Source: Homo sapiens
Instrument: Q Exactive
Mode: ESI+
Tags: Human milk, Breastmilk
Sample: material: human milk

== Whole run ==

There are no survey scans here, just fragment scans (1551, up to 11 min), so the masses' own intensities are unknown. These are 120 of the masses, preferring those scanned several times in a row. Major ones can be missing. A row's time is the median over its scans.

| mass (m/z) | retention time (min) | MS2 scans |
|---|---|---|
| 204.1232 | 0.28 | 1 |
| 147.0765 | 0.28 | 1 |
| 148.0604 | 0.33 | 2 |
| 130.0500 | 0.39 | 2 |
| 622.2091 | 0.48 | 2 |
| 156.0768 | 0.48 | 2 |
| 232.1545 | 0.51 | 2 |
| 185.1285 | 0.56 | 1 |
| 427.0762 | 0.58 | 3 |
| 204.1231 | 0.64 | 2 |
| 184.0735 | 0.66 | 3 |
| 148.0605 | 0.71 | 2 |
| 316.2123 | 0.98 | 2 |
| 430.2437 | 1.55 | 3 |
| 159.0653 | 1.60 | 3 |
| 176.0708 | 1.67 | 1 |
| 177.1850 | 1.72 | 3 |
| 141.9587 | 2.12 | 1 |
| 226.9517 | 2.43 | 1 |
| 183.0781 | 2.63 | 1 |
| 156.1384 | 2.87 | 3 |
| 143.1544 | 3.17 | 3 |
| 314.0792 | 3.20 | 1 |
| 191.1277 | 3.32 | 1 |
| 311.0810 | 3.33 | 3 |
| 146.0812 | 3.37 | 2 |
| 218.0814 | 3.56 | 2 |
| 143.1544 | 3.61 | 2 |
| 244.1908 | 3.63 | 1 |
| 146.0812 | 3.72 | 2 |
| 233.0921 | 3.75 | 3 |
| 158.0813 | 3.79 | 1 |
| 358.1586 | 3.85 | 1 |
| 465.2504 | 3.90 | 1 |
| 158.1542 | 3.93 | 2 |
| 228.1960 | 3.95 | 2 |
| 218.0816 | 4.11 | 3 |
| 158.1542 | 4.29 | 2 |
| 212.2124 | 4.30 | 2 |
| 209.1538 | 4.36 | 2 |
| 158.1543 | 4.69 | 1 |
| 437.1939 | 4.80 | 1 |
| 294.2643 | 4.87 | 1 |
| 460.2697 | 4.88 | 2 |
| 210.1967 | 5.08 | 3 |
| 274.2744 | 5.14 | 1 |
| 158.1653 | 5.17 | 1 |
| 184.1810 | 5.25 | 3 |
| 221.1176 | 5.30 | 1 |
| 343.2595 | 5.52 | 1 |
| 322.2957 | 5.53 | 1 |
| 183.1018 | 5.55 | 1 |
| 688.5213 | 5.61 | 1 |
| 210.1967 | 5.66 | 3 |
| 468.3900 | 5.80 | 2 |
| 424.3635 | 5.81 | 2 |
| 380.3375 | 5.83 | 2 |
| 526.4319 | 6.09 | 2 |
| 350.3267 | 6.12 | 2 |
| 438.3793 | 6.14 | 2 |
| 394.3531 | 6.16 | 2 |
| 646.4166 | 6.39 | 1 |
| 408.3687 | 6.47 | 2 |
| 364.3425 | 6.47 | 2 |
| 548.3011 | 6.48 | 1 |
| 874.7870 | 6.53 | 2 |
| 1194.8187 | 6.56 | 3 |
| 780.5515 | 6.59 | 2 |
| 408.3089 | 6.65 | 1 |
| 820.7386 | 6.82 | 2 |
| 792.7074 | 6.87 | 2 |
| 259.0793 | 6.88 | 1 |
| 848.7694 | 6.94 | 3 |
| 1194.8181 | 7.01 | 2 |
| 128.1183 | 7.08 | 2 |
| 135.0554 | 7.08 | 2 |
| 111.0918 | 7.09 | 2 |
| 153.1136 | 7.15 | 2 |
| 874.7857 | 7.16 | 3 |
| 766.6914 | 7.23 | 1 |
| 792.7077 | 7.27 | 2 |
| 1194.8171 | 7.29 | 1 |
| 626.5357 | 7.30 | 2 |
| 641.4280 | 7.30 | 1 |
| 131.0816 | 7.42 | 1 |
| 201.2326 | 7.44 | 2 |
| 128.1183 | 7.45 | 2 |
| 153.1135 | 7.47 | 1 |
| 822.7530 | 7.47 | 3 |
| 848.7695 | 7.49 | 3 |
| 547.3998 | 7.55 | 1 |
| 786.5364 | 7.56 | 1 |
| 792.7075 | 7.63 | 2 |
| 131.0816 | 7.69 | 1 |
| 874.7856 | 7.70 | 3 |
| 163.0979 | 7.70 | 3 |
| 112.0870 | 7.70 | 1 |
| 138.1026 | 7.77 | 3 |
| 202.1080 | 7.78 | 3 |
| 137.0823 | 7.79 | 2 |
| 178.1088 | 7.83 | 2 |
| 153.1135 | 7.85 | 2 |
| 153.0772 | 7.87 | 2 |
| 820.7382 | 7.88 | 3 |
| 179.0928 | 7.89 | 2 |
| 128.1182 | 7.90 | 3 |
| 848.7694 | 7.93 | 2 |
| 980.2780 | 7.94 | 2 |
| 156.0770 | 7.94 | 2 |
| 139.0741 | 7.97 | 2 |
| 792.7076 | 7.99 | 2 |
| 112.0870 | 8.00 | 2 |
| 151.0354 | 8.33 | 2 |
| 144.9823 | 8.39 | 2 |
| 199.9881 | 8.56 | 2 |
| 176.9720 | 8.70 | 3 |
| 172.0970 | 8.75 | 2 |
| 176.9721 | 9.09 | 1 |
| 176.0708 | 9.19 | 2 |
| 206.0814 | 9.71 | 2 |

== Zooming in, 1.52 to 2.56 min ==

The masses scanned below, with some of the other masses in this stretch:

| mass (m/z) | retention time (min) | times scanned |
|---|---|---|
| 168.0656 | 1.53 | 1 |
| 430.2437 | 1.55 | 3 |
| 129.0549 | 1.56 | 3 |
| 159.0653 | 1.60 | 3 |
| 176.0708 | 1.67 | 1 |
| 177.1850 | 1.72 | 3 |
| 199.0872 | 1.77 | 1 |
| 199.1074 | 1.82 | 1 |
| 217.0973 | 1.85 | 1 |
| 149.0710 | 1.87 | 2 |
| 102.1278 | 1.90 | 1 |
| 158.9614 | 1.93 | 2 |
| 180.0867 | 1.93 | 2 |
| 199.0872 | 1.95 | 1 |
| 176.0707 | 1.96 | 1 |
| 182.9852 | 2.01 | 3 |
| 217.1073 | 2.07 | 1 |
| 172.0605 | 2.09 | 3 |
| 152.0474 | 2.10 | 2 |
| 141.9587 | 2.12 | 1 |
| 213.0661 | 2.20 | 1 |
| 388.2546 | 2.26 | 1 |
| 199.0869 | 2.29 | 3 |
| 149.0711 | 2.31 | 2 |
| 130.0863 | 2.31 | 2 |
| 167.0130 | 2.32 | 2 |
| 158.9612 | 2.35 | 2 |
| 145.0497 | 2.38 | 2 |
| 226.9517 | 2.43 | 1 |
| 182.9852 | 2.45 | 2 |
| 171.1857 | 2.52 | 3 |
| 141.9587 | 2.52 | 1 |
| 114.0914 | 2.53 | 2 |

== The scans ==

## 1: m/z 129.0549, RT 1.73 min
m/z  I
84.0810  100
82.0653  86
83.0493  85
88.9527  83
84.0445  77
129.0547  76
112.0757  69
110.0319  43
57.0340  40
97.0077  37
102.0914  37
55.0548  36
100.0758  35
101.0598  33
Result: Mass differences fit CO to 101.0598, CH2O2 to 83.0493, C2H2O3 to 55.0548. Low-mass fragments fit 101.0598 C5H9O2+, 84.0445 C4H6NO+, 83.0493 C5H7O+, 57.0340 C3H5O+. No confident formula. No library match.

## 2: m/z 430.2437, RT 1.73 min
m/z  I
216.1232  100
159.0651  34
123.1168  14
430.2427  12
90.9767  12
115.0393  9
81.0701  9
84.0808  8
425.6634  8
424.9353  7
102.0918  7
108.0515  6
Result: Likely COC(=O)CCC(=O)OCCN1C(C)(C)CC(OC(=O)CCC(=O)OC)CC1(C)C (C21H35NO8, [M+H]+). Estimated probability 0.76.
Chance of each structure for C21H35NO8 [M+H]+:
- COC(=O)CCC(=O)OCCN1C(C)(C)CC(OC(=O)CCC(=O)OC)CC1(C)C 76%
- other 24%
Annotated peaks:
- 430.2427: C21H36NO8+ precursor
- 216.1232: C10H18NO4+
- 159.0651: C7H11O4+ (piece *CCOC(=O)CCC(=O)OC)
- 123.1168: C9H15+
- 115.0393: C5H7O3+ (piece *C(=O)CCC(=O)OC)
- 102.0918: C5H12NO+
- 84.0808: C5H10N+ tetrahydropyridinium (piperidine type)
- 81.0701: C6H9+

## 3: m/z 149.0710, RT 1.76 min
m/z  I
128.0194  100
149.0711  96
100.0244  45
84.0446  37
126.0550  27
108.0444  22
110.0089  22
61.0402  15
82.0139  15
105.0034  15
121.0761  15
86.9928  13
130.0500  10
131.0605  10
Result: Composition C8H9N2O+; not identified further. A better scan would help confirm this. Much of the strong signal is not assigned to this ion.

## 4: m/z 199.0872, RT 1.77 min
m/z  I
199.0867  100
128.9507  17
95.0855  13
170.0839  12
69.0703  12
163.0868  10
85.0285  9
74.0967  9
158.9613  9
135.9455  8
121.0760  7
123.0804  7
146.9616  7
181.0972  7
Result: Low-mass fragments fit 123.0804 C8H11O+, 121.0760 C7H9N2+, 95.0855 C7H11+, 69.0703 C5H9+. No confident formula. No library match.

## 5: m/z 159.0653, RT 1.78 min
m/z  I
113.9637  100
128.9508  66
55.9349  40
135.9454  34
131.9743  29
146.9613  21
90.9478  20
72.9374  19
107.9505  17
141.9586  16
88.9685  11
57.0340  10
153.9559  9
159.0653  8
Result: Tentative composition C7H11O4+. Possibly formed in the source. Much of the strong signal is not assigned to this ion.

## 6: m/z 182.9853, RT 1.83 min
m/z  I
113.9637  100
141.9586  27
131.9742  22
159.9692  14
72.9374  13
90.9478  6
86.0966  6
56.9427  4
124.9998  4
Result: Reads as inorganic or metal-containing ion. Estimated probability 0.80.

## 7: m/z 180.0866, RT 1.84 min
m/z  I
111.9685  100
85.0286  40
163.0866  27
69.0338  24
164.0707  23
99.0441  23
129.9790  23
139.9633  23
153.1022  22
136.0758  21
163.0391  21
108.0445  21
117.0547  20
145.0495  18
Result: Tentative composition C6H14NO5+. Much of the strong signal is not assigned to this ion.

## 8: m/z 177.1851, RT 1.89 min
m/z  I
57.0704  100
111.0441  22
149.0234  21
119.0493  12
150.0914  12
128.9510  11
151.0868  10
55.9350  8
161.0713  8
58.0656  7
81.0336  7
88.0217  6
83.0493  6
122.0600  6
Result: Tentative composition C10H25O2+. Estimated probability 0.71.
Annotated peaks:
- 57.0704: C4H9+

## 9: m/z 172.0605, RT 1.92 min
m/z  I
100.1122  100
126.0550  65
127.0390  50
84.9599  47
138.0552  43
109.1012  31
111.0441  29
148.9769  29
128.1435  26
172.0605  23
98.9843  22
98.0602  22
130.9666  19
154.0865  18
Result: Composition C7H10NO4+; not identified further. A better scan would help confirm this.

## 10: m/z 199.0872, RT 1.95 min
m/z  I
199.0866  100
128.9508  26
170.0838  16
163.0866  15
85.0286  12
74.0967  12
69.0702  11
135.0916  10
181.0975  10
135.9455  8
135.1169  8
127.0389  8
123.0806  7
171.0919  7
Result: Mass differences fit CO to 171.0919. Low-mass fragments fit 171.0919 C11H11N2+, 135.1169 C10H15+, 135.0916 C8H11N2+, 123.0806 C8H11O+, 69.0702 C5H9+. No confident formula. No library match.

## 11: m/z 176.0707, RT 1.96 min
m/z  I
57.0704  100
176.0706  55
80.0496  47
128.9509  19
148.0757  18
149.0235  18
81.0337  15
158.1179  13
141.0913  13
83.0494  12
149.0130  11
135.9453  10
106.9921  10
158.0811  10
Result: Tentative composition C10H10NO2+. Possibly formed in the source.

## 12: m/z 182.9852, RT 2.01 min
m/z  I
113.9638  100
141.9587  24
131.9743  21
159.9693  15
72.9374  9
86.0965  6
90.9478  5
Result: Reads as inorganic or metal-containing ion. Estimated probability 0.80.

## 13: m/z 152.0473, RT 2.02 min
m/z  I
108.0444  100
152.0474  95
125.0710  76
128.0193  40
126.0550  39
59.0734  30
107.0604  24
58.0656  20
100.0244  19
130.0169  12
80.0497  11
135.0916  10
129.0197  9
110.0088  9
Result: Tentative composition C6H11KNO+. Another ion of the same compound would help confirm this. Much of the strong signal is not assigned to this ion.

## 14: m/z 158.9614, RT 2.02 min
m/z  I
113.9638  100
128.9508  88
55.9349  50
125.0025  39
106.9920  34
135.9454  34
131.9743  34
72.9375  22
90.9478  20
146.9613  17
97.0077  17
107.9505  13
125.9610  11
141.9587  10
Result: Reads as salt cluster ion. Estimated probability 0.80.

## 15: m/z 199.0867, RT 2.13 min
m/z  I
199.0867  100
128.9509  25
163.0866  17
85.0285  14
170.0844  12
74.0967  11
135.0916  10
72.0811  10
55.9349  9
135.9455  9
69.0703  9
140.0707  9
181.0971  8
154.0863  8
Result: Tentative composition C12H11N2O+. A better scan would help confirm this.

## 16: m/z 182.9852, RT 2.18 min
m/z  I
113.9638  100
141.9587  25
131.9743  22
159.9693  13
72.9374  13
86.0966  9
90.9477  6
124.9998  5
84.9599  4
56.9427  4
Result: Reads as inorganic or metal-containing ion. Estimated probability 0.80.

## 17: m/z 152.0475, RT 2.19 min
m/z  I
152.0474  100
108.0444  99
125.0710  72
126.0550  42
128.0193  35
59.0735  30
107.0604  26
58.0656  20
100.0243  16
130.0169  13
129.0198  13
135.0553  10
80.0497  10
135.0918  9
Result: Low-mass fragments fit 108.0444 C6H6NO+, 80.0497 C5H6N+, 58.0656 C3H8N+. No confident formula. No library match.

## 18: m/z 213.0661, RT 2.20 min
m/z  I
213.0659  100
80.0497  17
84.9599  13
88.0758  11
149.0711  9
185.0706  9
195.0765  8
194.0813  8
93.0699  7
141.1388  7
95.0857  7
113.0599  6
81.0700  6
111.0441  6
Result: Tentative composition C12H9N2O2+.

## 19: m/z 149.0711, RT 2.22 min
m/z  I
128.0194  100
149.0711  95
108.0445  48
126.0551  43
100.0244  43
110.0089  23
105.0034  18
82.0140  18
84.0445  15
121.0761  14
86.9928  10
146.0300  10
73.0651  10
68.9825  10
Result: Tentative composition C8H9N2O+. A better scan would help confirm this. Much of the strong signal is not assigned to this ion.

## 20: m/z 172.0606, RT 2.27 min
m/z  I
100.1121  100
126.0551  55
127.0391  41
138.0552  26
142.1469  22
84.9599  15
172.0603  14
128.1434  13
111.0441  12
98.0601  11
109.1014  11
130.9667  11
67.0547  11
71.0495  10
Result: Composition C7H10NO4+; not identified further. Another ion of the same compound would help confirm this.

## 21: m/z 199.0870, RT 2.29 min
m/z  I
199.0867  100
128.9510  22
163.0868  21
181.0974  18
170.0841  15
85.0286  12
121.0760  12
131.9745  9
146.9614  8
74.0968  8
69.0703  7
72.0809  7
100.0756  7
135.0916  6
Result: Tentative composition C12H11N2O+. A better scan would help confirm this.

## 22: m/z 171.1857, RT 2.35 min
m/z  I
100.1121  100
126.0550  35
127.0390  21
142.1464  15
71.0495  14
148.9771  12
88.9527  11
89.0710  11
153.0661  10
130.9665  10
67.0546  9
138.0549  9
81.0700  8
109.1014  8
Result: Likely formula C10H22N2 ([M+H]+, ion C10H23N2+).

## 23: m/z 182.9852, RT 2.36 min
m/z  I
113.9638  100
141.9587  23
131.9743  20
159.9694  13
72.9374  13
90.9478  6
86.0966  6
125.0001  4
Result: Reads as inorganic or metal-containing ion. Estimated probability 0.80.

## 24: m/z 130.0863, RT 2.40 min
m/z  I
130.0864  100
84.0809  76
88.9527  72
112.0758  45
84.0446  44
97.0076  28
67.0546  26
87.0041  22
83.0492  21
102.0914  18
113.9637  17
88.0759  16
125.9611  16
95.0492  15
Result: Likely formula C6H11NO2 ([M+H]+, ion C6H12NO2+). Estimated probability 0.82.
Annotated peaks:
- 130.0864: C6H12NO2+ precursor
- 112.0758: C6H10NO+ (loss of H2O)
- 102.0914: C5H12NO+ (loss of CO)
- 95.0492: C6H7O+ (loss of H2O + NH3)
- 88.0759: C4H10NO+ (loss of C2H2O)
- 84.0809: C5H10N+ (loss of CH2O2)
- 84.0446: C4H6NO+ (loss of C2H6O)
- 83.0492: C5H7O+ (loss of CH5NO)
- 67.0546: C5H7+ (loss of CH5NO2)

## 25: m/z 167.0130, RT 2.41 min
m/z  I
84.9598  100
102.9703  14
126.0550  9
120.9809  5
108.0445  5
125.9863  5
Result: Reads as calcium adduct ion (CaC5H7N2O2+). Estimated probability 0.65.

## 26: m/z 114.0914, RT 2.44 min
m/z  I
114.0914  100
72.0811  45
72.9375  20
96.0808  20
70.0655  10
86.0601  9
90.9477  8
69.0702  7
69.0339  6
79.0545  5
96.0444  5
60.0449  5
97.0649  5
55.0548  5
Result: Likely formula C6H11NO ([M+H]+, ion C6H12NO+). Estimated probability 0.85.
Chance of each structure for C6H11NO [M+H]+:
- 3-iminohexan-2-one, CCCC(=N)C(C)=O 8%
- 2-Acetylpyrrolidine, CC(=O)C1CCCN1 5%
- 5-iminohexan-2-one, CC(=N)CCC(C)=O 3%
- other 84%
Annotated peaks:
- 114.0914: C6H12NO+ precursor
- 97.0649: C6H9O+ (loss of NH3)
- 96.0808: C6H10N+ (loss of H2O)
- 86.0601: C4H8NO+ (loss of C2H4)
- 79.0545: C6H7+ (loss of H2O + NH3)
- 72.0811: C4H10N+ (loss of C2H2O)
- 70.0655: C4H8N+ (loss of C2H4O)
- 69.0702: C5H9+ (loss of CH3NO)
- 69.0339: C4H5O+ (loss of C2H7N)
- 60.0449: C2H6NO+ (loss of C4H6)
- 55.0548: C4H7+ (loss of C2H5NO)

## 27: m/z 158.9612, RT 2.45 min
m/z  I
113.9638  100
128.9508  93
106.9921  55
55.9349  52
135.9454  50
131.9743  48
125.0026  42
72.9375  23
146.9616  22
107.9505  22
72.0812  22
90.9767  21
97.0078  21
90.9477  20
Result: Reads as inorganic or metal-containing ion. Estimated probability 0.80.

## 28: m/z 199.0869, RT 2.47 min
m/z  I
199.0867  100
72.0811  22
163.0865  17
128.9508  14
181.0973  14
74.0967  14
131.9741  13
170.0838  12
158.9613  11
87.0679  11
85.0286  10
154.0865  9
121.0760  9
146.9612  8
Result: Tentative composition C12H11N2O+. A better scan would help confirm this.

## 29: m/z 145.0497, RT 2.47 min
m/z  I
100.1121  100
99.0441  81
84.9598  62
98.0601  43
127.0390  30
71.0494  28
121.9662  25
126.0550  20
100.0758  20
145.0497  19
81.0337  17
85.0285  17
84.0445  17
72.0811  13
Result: Mass differences fit H2O to 127.0390, CH2O2 to 99.0441, CH2O2 + H2O to 81.0337, C2H2O3 to 71.0494. Low-mass fragments fit 127.0390 C6H7O3+, 99.0441 C5H7O2+, 85.0285 C4H5O2+, 84.0445 C4H6NO+, 81.0337 C5H5O+, 71.0494 C4H7O+. No confident formula. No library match.

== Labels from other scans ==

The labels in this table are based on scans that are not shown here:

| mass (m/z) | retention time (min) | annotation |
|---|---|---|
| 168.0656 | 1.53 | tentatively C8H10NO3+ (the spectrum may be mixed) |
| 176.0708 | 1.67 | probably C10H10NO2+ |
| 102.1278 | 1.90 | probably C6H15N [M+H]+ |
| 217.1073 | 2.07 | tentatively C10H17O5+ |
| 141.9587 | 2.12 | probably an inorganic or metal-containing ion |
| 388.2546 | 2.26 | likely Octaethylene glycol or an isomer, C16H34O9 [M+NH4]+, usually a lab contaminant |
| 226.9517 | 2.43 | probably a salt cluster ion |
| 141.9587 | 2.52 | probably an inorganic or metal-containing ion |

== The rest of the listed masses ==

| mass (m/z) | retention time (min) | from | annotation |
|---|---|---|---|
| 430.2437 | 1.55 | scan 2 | likely COC(=O)CCC(=O)OCCN1C(C)(C)CC(OC(=O)CCC(=O)OC)CC1(C)C, C21H35NO8 [M+H]+, usually a lab contaminant |
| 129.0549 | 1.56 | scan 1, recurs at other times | unassigned (perhaps background, or a peak's tail) |
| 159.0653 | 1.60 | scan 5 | tentatively C7H11O4+ (the spectrum may be mixed) |
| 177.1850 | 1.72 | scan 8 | tentatively C10H25O2+ |
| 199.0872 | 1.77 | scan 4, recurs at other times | unassigned (perhaps background, or a peak's tail) |
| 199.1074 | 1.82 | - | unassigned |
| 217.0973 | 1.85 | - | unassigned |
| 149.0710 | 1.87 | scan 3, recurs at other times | probably C8H9N2O+ (the spectrum may be mixed) (perhaps background, or a peak's tail) |
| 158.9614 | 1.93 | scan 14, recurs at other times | probably a salt cluster ion (perhaps background, or a peak's tail) |
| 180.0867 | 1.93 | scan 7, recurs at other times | tentatively C6H14NO5+ (the spectrum may be mixed) (perhaps background, or a peak's tail) |
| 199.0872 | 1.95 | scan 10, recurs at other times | unassigned (perhaps background, or a peak's tail) |
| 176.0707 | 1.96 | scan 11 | tentatively C10H10NO2+ |
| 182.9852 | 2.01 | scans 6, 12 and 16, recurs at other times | probably an inorganic or metal-containing ion (perhaps background, or a peak's tail) |
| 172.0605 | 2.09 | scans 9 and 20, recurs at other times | probably C7H10NO4+ (perhaps background, or a peak's tail) |
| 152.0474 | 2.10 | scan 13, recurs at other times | tentatively C6H11KNO+ (the spectrum may be mixed) (perhaps background, or a peak's tail) |
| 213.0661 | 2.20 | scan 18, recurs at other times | tentatively C12H9N2O2+ (perhaps background, or a peak's tail) |
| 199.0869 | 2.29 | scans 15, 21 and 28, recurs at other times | tentatively C12H11N2O+ (perhaps background, or a peak's tail) |
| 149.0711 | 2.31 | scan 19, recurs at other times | tentatively C8H9N2O+ (the spectrum may be mixed) (perhaps background, or a peak's tail) |
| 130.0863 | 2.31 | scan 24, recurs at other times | probably C6H11NO2 [M+H]+ (perhaps background, or a peak's tail) |
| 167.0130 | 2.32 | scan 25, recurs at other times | probably a calcium adduct ion (perhaps background, or a peak's tail) |
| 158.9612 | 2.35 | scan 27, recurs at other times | probably an inorganic or metal-containing ion (perhaps background, or a peak's tail) |
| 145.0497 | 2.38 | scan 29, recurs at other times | unassigned (perhaps background, or a peak's tail) |
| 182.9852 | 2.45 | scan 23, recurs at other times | probably an inorganic or metal-containing ion (perhaps background, or a peak's tail) |
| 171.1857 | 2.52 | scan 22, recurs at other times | probably C10H22N2 [M+H]+ (perhaps background, or a peak's tail) |
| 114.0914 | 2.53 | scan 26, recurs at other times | probably C6H11NO [M+H]+ (perhaps background, or a peak's tail) |